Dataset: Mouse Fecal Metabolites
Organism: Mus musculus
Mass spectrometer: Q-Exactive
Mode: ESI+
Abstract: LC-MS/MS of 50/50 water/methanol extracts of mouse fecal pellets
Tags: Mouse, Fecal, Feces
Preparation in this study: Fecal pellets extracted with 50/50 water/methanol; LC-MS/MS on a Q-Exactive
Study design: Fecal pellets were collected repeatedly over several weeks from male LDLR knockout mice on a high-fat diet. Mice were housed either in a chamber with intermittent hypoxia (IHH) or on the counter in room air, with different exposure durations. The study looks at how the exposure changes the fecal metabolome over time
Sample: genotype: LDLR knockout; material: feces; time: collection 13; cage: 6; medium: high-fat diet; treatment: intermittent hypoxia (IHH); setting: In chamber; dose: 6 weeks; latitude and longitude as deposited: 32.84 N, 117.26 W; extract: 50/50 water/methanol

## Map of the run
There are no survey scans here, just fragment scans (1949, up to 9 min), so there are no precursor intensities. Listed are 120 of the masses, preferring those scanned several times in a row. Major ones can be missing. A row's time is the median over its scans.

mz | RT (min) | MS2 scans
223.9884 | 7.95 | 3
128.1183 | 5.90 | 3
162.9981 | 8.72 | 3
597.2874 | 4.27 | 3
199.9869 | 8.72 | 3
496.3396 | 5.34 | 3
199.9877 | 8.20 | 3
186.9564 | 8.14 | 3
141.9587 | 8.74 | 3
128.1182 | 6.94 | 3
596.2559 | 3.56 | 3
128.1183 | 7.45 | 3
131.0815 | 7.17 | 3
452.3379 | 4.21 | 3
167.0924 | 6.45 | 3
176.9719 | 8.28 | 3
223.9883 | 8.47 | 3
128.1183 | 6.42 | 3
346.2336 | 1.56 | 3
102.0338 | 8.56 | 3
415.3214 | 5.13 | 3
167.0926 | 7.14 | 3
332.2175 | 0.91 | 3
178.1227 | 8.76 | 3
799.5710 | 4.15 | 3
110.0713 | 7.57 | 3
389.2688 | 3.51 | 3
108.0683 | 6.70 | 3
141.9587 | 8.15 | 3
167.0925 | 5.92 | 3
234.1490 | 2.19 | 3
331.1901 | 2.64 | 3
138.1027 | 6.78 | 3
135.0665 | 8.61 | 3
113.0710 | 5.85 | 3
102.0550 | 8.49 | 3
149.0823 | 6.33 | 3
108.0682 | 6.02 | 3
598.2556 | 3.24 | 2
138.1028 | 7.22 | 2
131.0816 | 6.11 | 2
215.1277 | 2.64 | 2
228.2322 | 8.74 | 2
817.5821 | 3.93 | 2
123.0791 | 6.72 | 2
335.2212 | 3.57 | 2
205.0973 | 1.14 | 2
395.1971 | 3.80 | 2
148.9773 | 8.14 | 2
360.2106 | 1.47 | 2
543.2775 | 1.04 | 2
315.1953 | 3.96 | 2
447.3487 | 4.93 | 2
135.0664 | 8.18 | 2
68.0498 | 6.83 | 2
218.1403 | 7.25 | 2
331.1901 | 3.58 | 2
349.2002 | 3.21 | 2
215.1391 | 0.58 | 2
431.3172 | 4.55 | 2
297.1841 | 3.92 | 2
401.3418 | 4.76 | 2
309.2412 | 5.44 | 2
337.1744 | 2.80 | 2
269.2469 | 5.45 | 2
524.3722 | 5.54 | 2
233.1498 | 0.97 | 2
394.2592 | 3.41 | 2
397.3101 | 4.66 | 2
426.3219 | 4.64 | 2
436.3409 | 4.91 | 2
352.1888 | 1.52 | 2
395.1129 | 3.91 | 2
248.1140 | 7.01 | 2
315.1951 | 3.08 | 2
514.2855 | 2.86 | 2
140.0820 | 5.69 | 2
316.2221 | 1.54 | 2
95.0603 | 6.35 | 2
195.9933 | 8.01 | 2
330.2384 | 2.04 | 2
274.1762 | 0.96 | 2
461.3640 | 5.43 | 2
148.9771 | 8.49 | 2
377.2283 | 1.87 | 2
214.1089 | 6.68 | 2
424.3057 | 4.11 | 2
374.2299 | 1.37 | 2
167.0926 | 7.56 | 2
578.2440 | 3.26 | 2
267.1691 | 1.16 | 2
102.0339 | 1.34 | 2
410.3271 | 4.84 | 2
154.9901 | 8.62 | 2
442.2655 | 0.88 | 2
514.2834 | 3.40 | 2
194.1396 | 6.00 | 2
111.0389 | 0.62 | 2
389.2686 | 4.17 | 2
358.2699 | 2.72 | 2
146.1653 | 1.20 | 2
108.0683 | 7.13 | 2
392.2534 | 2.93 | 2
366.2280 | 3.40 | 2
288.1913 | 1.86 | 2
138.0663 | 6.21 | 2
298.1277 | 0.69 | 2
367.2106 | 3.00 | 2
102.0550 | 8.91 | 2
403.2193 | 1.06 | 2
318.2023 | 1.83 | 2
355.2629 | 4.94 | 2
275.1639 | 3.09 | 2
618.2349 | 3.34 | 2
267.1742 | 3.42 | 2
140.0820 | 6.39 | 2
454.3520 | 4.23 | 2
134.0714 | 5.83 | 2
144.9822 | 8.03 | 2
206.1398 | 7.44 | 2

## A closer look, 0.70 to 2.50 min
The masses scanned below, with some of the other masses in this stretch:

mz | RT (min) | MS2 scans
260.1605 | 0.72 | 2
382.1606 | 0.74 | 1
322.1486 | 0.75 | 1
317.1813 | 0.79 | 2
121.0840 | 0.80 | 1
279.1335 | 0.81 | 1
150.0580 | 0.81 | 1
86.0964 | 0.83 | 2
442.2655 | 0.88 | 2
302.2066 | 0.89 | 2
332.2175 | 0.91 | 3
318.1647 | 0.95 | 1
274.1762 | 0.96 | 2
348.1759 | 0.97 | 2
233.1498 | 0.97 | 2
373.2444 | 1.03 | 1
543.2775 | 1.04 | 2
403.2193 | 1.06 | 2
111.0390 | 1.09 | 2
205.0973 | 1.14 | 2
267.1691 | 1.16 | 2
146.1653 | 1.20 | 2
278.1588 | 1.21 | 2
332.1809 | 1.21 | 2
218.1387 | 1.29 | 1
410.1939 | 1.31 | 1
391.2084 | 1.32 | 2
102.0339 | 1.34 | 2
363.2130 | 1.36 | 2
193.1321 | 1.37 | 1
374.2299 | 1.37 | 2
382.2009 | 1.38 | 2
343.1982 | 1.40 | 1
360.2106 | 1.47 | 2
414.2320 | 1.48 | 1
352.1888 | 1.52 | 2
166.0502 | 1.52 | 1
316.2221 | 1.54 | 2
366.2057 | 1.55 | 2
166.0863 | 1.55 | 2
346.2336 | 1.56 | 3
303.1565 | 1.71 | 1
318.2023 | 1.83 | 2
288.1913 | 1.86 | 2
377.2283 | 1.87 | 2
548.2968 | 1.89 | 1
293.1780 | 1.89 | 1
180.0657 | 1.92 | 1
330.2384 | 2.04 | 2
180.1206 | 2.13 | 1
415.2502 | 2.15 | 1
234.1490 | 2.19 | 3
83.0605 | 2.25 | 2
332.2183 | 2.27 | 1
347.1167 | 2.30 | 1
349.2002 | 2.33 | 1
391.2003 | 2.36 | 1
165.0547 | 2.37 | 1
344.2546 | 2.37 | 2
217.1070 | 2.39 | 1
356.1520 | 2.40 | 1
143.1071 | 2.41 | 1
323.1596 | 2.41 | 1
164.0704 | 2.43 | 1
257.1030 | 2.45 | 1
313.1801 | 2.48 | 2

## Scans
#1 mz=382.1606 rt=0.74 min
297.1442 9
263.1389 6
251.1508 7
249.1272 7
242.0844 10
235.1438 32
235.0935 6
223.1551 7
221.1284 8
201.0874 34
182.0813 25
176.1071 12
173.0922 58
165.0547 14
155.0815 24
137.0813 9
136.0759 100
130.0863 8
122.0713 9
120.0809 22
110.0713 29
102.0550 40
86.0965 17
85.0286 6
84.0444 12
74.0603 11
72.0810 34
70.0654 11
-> Tentatively Ala-Glu-Tyr, CC(N)C(=O)NC(CCC(=O)O)C(=O)NC(Cc1ccc(O)cc1)C(=O)O or a related isomer (C17H23N3O7, [M+H]+). Confidence 0.52.
Peaks: 70.0654: C4H8N+ | 72.0810: C4H10N+ | 74.0603: C3H8NO+ | 84.0444: C4H6NO+ | 85.0286: C4H5O2+ | 86.0965: C5H12N+ | 102.0550: C4H8NO2+ | 110.0713: C5H8N3+ | 120.0809: C8H10N+ | 122.0713: C6H8N3+ | 130.0863: C6H12NO2+ | 136.0759: C8H10NO+ | 155.0815: C7H11N2O2+ | 165.0547: C9H9O3+ | 173.0922: C7H13N2O3+ | 176.1071: C11H14NO+ | 182.0813: C9H12NO3+ | 201.0874: C8H13N2O4+ | 221.1284: C12H17N2O2+ | 235.0935: C8H15N2O6+ | 235.1438: C13H19N2O2+ | 263.1389: C14H19N2O3+ | 297.1442: C14H21N2O5+ loss of C3H3NO2
Possible structures for C17H23N3O7 [M+H]+ (probability): Ala-Glu-Tyr, CC(N)C(=O)NC(CCC(=O)O)C(=O)NC(Cc1ccc(O)cc1)C(=O)O, p=0.11 | not listed, p=0.89

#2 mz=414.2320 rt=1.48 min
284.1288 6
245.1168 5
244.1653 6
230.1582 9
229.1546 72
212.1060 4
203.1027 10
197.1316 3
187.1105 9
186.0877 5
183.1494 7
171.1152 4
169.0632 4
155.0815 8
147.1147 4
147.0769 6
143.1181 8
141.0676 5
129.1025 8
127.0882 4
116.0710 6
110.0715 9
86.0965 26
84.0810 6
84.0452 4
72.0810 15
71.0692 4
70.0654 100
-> Low-mass fragments fit 116.0710 C5H10NO2+, 86.0965 C5H12N+, 84.0810 C5H10N+, 72.0810 C4H10N+, 70.0654 C4H8N+. Commonly read as 86.0965 (leucine or isoleucine immonium), 70.0654 (proline immonium), though other structures fit.

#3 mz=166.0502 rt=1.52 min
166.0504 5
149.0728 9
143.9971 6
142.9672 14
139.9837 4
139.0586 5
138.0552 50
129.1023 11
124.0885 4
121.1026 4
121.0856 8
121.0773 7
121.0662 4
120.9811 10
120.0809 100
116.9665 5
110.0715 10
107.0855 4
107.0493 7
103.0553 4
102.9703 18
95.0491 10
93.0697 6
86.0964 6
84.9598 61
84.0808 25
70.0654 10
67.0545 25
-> Ion formula probably C8H8NO3+. This spectrum alone may not be enough to confirm it. Some main peaks are unassigned, so the spectrum may be mixed.

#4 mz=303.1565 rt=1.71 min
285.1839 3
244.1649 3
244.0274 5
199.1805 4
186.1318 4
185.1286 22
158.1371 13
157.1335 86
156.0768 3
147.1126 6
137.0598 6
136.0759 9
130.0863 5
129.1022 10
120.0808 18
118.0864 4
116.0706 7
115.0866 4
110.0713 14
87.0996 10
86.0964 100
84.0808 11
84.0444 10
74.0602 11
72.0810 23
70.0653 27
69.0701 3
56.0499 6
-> Low-mass fragments fit 147.1126 C6H15N2O2+, 120.0808 C8H10N+, 116.0706 C5H10NO2+, 86.0964 C5H12N+, 84.0808 C5H10N+, 84.0444 C4H6NO+, 74.0602 C3H8NO+, 72.0810 C4H10N+, 70.0653 C4H8N+, 56.0499 C3H6N+. Commonly read as 120.0808 (phenylalanine immonium), 86.0964 (leucine or isoleucine immonium), 70.0653 (proline immonium), though other structures fit. Ranked ion formulas (unconfirmed): C14H19N6O2+, score 0.19.

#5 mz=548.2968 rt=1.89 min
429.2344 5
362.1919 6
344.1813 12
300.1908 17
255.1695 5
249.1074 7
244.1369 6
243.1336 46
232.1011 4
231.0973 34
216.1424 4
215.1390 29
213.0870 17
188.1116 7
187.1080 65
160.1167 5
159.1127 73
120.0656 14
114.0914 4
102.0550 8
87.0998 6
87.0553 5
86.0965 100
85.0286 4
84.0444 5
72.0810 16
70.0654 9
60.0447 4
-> C23H42N5O10+; most likely C23H41N5O10 as [M+H]+. No structure assigned. Confidence 0.93. Likely class: Carboxylic acids and derivatives.
Peaks: 60.0447: C2H6NO+ | 70.0654: C4H8N+ | 72.0810: C4H10N+ | 84.0444: C4H6NO+ | 85.0286: C4H5O2+ | 86.0965: C5H12N+ | 87.0553: C3H7N2O+ | 102.0550: C4H8NO2+ | 120.0656: C4H10NO3+ | 159.1127: C7H15N2O2+ | 187.1080: C8H15N2O3+ | 213.0870: C9H13N2O4+ | 215.1390: C10H19N2O3+ | 231.0973: C9H15N2O5+ | 243.1336: C11H19N2O4+ | 249.1074: C9H17N2O6+ | 255.1695: C13H23N2O3+ | 300.1908: C14H26N3O4+ | 344.1813: C15H26N3O6+ | 362.1919: C15H28N3O7+ | 429.2344: C19H33N4O7+
Possible structures for C23H41N5O10 [M+H]+ (probability): CC(C)CC(NC(=O)C(NC(=O)C(N)CO)C(C)C)C(=O)NC(CCC(=O)O)C(=O)NC(C(=O)O)C(C)O (in silico), p=0.14 | not listed, p=0.86

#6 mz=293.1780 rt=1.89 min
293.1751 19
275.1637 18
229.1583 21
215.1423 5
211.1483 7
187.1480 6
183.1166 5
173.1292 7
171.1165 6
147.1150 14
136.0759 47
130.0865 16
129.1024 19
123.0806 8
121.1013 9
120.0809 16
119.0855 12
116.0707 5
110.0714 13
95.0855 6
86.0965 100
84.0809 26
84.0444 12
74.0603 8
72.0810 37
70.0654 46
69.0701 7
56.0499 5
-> Low-mass fragments fit 171.1165 C13H15+, 121.1013 C9H13+, 120.0809 C8H10N+, 119.0855 C9H11+, 95.0855 C7H11+, 86.0965 C5H12N+, 84.0809 C5H10N+, 84.0444 C4H6NO+, 74.0603 C3H8NO+, 72.0810 C4H10N+, 70.0654 C4H8N+, 69.0701 C5H9+, 56.0499 C3H6N+. Commonly read as 120.0809 (phenylalanine immonium), 86.0965 (leucine or isoleucine immonium), 84.0809 (lysine or pipecolate immonium), though other structures fit. Ranked ion formulas (unconfirmed): C17H26ClN2+, score 0.32.

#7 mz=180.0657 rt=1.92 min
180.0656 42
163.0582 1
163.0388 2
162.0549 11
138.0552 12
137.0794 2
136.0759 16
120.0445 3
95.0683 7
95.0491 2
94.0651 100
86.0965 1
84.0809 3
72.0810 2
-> C9H9NO3, seen as [M+H]+. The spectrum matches 4-Acetamidobenzoic acid, c1cc(NC(C)=O)ccc1C(=O)O (MSI level 2). (Benzenoids / Benzene and substituted derivatives).
Peaks: 94.0651: C6H8N+ loss of C3H2O3 | 120.0445: C7H6NO+ loss of C2H4O2 | 136.0759: C8H10NO+ loss of CO2 | 138.0552: C7H8NO2+ loss of C2H2O | 162.0549: C9H8NO2+ loss of H2O | 180.0656: C9H10NO3+ precursor

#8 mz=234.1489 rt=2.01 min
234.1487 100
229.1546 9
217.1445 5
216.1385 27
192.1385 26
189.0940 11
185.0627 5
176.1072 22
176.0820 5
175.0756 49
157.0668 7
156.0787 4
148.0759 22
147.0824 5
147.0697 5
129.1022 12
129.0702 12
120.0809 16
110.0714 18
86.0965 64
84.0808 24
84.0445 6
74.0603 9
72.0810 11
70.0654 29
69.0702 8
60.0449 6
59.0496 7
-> The ion is C14H20NO2+. Confidence 0.91.
Peaks: 59.0496: C3H7O+ | 60.0449: C2H6NO+ | 69.0702: C5H9+ | 70.0654: C4H8N+ | 72.0810: C4H10N+ | 74.0603: C3H8NO+ | 84.0445: C4H6NO+ | 84.0808: C5H10N+ | 86.0965: C5H12N+ | 120.0809: C8H10N+ | 129.0702: C10H9+ | 148.0759: C9H10NO+ loss of C5H10O | 175.0756: C11H11O2+ loss of C3H9N | 176.1072: C11H14NO+ loss of C3H6O | 192.1385: C12H18NO+ loss of C2H2O | 216.1385: C14H18NO+ loss of H2O | 234.1487: C14H20NO2+ precursor

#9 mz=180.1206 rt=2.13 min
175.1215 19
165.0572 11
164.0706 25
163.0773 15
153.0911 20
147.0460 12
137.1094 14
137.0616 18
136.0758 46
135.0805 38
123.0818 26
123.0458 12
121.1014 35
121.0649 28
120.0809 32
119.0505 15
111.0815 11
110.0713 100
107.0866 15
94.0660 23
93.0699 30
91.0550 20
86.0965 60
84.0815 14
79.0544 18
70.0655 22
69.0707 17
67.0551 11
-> No confident match or formula.

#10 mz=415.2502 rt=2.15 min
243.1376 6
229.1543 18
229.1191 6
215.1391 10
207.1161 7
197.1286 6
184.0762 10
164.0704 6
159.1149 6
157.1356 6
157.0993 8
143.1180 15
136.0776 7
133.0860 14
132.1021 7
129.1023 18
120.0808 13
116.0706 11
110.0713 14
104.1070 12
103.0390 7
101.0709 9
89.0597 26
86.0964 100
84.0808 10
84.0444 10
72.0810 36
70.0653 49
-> Low-mass fragments fit 120.0808 C8H10N+, 116.0706 C5H10NO2+, 104.1070 C5H14NO+, 103.0390 C4H7O3+, 101.0709 C4H9N2O+, 89.0597 C4H9O2+, 86.0964 C5H12N+, 84.0808 C5H10N+, 84.0444 C4H6NO+, 72.0810 C4H10N+, 70.0653 C4H8N+. Commonly read as 89.0597 (polyethylene glycol unit), 70.0653 (proline immonium), though other structures fit.

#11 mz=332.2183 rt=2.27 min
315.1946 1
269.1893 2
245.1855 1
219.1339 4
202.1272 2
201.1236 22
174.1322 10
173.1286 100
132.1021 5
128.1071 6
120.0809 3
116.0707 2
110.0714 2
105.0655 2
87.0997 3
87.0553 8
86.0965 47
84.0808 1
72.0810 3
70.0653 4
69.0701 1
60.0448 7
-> C15H30N3O5+; most likely C15H29N3O5 as [M+H]+. No structure assigned. Confidence 0.98. Likely class: Carboxylic acids and derivatives.
Peaks: 60.0448: C2H6NO+ | 86.0965: C5H12N+ | 87.0553: C3H7N2O+ | 128.1071: C7H14NO+ | 132.1021: C6H14NO2+ | 173.1286: C8H17N2O2+ | 201.1236: C9H17N2O3+
Possible structures for C15H29N3O5 [M+H]+ (probability): Ser-Ile-Ile, CCC(C)C(NC(=O)C(NC(=O)C(N)CO)C(C)CC)C(=O)O, p=0.16 | Ser-Ile-Leu, CCC(C)C(NC(=O)C(N)CO)C(=O)NC(CC(C)C)C(=O)O, p=0.10 | Ser-Leu-Leu, CC(C)CC(NC(=O)C(CC(C)C)NC(=O)C(N)CO)C(=O)O, p=0.04 | Ser-Leu-Ile, CCC(C)C(NC(=O)C(CC(C)C)NC(=O)C(N)CO)C(=O)O, p=0.04 | not listed, p=0.66

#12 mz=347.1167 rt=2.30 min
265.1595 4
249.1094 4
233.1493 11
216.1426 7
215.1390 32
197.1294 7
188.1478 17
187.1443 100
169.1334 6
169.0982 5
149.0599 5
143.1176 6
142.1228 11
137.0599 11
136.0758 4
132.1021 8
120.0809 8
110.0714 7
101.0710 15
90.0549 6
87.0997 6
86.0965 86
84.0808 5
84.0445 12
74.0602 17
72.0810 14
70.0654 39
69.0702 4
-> Low-mass fragments fit 120.0809 C8H10N+, 101.0710 C4H9N2O+, 90.0549 C3H8NO2+, 86.0965 C5H12N+, 84.0808 C5H10N+, 84.0445 C4H6NO+, 74.0602 C3H8NO+, 72.0810 C4H10N+, 70.0654 C4H8N+. Commonly read as 86.0965 (leucine or isoleucine immonium), 70.0654 (proline immonium), though other structures fit. Ranked ion formulas (unconfirmed): C16H19N4O3S+, score 0.36.

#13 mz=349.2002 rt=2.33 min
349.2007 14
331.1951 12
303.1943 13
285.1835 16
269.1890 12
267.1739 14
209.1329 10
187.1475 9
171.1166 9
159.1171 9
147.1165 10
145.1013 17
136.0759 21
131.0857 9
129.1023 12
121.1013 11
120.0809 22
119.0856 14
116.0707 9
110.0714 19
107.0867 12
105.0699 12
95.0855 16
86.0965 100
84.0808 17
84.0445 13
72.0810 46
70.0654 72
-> Precursor loses CH2O2 to 303.1943, CH2O2 + H2O to 285.1835. Low-mass fragments fit 171.1166 C13H15+, 159.1171 C12H15+, 147.1165 C11H15+, 145.1013 C11H13+, 131.0857 C10H11+, 121.1013 C9H13+, 120.0809 C8H10N+, 119.0856 C9H11+, 116.0707 C5H10NO2+, 105.0699 C8H9+, 95.0855 C7H11+, 86.0965 C5H12N+, 84.0808 C5H10N+, 84.0445 C4H6NO+, 72.0810 C4H10N+, 70.0654 C4H8N+. Commonly read as 120.0809 (phenylalanine immonium), 86.0965 (leucine or isoleucine immonium), 84.0808 (lysine or pipecolate immonium), though other structures fit.

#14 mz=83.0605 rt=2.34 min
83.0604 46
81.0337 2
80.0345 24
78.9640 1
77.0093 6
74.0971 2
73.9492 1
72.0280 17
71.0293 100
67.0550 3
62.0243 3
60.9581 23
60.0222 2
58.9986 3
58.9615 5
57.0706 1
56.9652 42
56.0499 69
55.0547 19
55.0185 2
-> The ion is C4H7N2+. This scan alone may not settle the call. Some main peaks are unassigned, so the spectrum may be mixed.

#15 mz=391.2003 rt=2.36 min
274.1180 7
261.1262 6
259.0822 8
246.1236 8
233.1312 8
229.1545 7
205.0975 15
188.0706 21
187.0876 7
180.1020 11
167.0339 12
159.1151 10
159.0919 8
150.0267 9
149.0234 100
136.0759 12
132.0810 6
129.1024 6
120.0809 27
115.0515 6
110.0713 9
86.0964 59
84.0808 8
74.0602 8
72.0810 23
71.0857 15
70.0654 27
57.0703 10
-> Low-mass fragments fit 159.0919 C10H11N2+, 132.0810 C9H10N+, 120.0809 C8H10N+, 86.0964 C5H12N+, 84.0808 C5H10N+, 74.0602 C3H8NO+, 72.0810 C4H10N+, 71.0857 C5H11+, 70.0654 C4H8N+, 57.0703 C4H9+. Commonly read as 120.0809 (phenylalanine immonium), 86.0964 (leucine or isoleucine immonium), 70.0654 (proline immonium), though other structures fit.

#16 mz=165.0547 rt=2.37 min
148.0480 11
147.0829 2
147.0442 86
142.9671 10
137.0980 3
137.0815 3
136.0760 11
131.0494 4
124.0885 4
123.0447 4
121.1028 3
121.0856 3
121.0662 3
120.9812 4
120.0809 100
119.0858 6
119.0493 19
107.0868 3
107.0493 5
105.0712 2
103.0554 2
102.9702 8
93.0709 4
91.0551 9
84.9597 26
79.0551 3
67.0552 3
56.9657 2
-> Precursor loses H2O to 147.0442, CH2O2 to 119.0493. Low-mass fragments fit 91.0551 C7H7+.

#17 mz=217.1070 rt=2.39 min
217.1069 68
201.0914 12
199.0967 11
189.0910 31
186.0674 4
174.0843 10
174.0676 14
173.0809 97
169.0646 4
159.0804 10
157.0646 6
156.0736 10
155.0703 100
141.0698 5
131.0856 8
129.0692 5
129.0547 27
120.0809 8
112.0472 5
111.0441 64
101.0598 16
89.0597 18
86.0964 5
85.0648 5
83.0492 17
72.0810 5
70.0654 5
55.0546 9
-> Tentatively Lactone G (AA-DEG), O=C1CCCCC(=O)OCCOCCO1 (C10H16O5, [M+H]+). Confidence 0.60.
Peaks: 55.0546: C4H7+ | 83.0492: C5H7O+ | 85.0648: C5H9O+ | 89.0597: C4H9O2+ | 101.0598: C5H9O2+ | 111.0441: C6H7O2+ | 129.0547: C6H9O3+ loss of C4H8O2 | 155.0703: C8H11O3+ loss of C2H6O2 | 173.0809: C8H13O4+ loss of C2H4O | 199.0967: C10H15O4+ loss of H2O | 217.1069: C10H17O5+ precursor
Possible structures for C10H16O5 [M+H]+ (probability): Lactone G (AA-DEG), O=C1CCCCC(=O)OCCOCCO1, p=0.60 | not listed, p=0.40

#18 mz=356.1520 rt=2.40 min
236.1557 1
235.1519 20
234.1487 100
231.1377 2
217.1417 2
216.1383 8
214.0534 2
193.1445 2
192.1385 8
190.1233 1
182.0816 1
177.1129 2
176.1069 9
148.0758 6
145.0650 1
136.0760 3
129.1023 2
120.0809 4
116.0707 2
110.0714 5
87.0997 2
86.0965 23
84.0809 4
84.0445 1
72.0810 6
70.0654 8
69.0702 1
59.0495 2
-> Low-mass fragments fit 86.0965 C5H12N+, 72.0810 C4H10N+, 70.0654 C4H8N+. Commonly read as 86.0965 (leucine or isoleucine immonium), though other structures fit. Ranked ion formulas (unconfirmed): C17H26NO5S+, score 0.39.

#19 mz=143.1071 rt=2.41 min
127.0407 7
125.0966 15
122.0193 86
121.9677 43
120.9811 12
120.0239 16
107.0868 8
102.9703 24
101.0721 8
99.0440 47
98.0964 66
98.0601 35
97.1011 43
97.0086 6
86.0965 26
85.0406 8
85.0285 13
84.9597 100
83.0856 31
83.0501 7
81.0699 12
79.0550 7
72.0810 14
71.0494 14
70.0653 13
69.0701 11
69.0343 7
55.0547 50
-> Precursor loses H2O to 125.0966, CH2O2 to 97.1011, C2H4O2 to 83.0856. Low-mass fragments fit 125.0966 C8H13O+, 98.0964 C6H12N+, 97.1011 C7H13+, 86.0965 C5H12N+, 85.0406 C3H5N2O+, 85.0285 C4H5O2+, 83.0856 C6H11+, 83.0501 C5H7O+, 81.0699 C6H9+, 72.0810 C4H10N+, 71.0494 C4H7O+, 70.0653 C4H8N+, 69.0701 C5H9+, 69.0343 C4H5O+, 55.0547 C4H7+. Commonly read as 86.0965 (leucine or isoleucine immonium), though other structures fit.

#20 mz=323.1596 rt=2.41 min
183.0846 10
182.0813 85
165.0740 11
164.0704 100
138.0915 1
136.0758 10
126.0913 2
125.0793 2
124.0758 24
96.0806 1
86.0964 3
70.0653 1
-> Ion formula probably C16H23N2O5+. Confidence 0.51.
Peaks: 124.0758: C7H10NO+ | 136.0758: C8H10NO+ | 164.0704: C9H10NO2+ | 182.0813: C9H12NO3+

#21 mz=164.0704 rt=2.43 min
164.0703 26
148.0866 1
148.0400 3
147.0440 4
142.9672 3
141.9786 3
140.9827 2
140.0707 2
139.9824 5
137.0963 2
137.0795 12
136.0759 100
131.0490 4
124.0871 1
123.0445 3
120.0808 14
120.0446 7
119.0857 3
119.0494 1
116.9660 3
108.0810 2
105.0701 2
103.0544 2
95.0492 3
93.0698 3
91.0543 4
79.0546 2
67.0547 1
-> Tentatively Tyrosine, NC(Cc1ccc(O)cc1)C(=O)O or a related isomer (C9H11NO3, [M+H-H2O]+). Confidence 0.57.
Peaks: 120.0446: C7H6NO+ loss of C2H4O | 120.0808: C8H10N+ loss of CO2 | 136.0759: C8H10NO+ loss of CO | 147.0440: C9H7O2+ loss of NH3 | 164.0703: C9H10NO2+ precursor
Possible structures for C9H11NO3 [M+H-H2O]+ (probability): Tyrosine, NC(Cc1ccc(O)cc1)C(=O)O, p=0.07 | 3-Hydroxyphenylalanine, NC(Cc1cccc(O)c1)C(=O)O, p=0.03 | not listed, p=0.90

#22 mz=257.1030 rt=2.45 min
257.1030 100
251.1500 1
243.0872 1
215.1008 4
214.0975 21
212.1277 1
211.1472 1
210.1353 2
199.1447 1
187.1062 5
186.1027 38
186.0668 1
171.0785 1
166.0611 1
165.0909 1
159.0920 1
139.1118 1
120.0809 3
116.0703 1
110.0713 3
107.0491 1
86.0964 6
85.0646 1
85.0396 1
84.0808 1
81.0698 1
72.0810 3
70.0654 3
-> [M+H]+ of C13H12N4O2, probably Lumiflavin, Cc1cc2nc3c(O)nc(=O)nc-3n(C)c2cc1C. Confidence 0.79.
Peaks: 70.0654: C4H8N+ | 110.0713: C5H8N3+ | 120.0809: C8H10N+ | 186.1027: C11H12N3+ loss of C2HNO2 | 214.0975: C12H12N3O+ loss of HNCO | 257.1030: C13H13N4O2+ precursor
Possible structures for C13H12N4O2 [M+H]+ (probability): Lumiflavin, Cc1cc2nc3c(O)nc(=O)nc-3n(C)c2cc1C, p=0.79 | not listed, p=0.21

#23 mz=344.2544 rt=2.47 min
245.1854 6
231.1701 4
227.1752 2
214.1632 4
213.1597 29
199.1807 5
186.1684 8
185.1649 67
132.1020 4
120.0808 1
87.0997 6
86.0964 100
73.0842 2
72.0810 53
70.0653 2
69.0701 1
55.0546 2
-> C17H34N3O4+; most likely C17H33N3O4 as [M+H]+. No structure assigned. Confidence 0.99.
Peaks: 72.0810: C4H10N+ | 86.0964: C5H12N+ | 132.1020: C6H14NO2+ | 185.1649: C10H21N2O+ | 199.1807: C11H23N2O+ | 213.1597: C11H21N2O2+ | 231.1701: C11H23N2O3+ | 245.1854: C12H25N2O3+ loss of C5H9NO
Possible structures for C17H33N3O4 [M+H]+ (probability): Val-Ile-Ile, CCC(C)C(NC(=O)C(NC(=O)C(N)C(C)C)C(C)CC)C(=O)O, p=0.06 | Val-Ile-Leu, CCC(C)C(NC(=O)C(N)C(C)C)C(=O)NC(CC(C)C)C(=O)O, p=0.04 | Val-Leu-Ile, CCC(C)C(NC(=O)C(CC(C)C)NC(=O)C(N)C(C)C)C(=O)O, p=0.03 | not listed, p=0.87

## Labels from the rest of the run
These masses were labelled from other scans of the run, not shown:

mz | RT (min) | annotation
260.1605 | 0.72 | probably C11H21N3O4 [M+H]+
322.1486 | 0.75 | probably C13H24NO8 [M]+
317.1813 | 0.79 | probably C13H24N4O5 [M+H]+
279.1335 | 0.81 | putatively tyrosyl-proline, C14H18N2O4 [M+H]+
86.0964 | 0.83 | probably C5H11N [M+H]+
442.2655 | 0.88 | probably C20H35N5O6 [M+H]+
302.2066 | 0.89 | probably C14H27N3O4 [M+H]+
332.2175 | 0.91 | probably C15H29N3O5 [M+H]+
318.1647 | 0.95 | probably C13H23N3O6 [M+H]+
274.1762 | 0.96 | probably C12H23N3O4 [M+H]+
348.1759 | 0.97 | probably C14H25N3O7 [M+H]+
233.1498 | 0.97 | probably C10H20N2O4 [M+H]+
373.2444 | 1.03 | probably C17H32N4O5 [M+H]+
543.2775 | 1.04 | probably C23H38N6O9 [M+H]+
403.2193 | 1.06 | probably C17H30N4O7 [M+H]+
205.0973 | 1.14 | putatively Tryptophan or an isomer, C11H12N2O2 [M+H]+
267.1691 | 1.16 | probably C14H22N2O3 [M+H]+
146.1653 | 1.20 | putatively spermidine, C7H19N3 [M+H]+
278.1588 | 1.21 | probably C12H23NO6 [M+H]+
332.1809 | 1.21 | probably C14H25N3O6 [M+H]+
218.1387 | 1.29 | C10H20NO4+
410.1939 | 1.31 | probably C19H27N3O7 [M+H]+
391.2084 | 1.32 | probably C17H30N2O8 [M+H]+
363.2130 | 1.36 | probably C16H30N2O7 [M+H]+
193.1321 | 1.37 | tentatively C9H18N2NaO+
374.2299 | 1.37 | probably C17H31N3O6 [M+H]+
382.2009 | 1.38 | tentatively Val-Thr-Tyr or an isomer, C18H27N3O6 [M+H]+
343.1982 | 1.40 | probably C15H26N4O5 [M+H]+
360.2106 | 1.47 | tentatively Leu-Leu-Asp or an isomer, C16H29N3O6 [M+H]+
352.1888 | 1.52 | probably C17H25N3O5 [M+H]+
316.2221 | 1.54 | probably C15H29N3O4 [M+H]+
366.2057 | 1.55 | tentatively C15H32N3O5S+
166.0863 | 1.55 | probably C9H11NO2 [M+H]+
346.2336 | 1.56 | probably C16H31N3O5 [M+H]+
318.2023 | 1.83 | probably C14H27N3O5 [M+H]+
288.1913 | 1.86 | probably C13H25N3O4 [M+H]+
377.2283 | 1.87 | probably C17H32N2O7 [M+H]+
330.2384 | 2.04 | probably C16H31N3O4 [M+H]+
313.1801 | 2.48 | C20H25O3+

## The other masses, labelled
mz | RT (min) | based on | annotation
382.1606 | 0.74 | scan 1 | tentatively Ala-Glu-Tyr or an isomer, C17H23N3O7 [M+H]+
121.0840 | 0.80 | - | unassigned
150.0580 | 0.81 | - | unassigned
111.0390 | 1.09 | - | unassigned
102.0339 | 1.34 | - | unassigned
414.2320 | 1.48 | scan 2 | unassigned
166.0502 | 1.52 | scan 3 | tentatively C8H8NO3+ (the spectrum may be mixed)
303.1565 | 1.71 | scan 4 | unassigned
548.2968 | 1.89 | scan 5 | probably C23H41N5O10 [M+H]+
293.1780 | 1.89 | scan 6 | unassigned
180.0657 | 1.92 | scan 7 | putatively 4-Acetamidobenzoic acid, C9H9NO3 [M+H]+
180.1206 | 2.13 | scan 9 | unassigned
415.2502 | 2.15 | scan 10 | unassigned
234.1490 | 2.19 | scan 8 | C14H20NO2+
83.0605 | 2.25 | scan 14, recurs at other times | probably C4H7N2+ (the spectrum may be mixed) (perhaps background, or a peak's tail)
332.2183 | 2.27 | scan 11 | probably C15H29N3O5 [M+H]+
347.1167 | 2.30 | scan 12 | unassigned
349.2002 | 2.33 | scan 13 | unassigned
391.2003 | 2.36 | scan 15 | unassigned
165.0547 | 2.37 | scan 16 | unassigned
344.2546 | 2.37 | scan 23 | probably C17H33N3O4 [M+H]+
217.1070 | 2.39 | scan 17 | tentatively Lactone G (AA-DEG), C10H16O5 [M+H]+, usually a lab contaminant
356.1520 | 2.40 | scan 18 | unassigned
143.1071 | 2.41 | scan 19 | unassigned
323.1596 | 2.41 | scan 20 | tentatively C16H23N2O5+
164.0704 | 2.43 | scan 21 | tentatively Tyrosine or an isomer, C9H11NO3 [M+H-H2O]+
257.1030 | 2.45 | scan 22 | likely Lumiflavin, C13H12N4O2 [M+H]+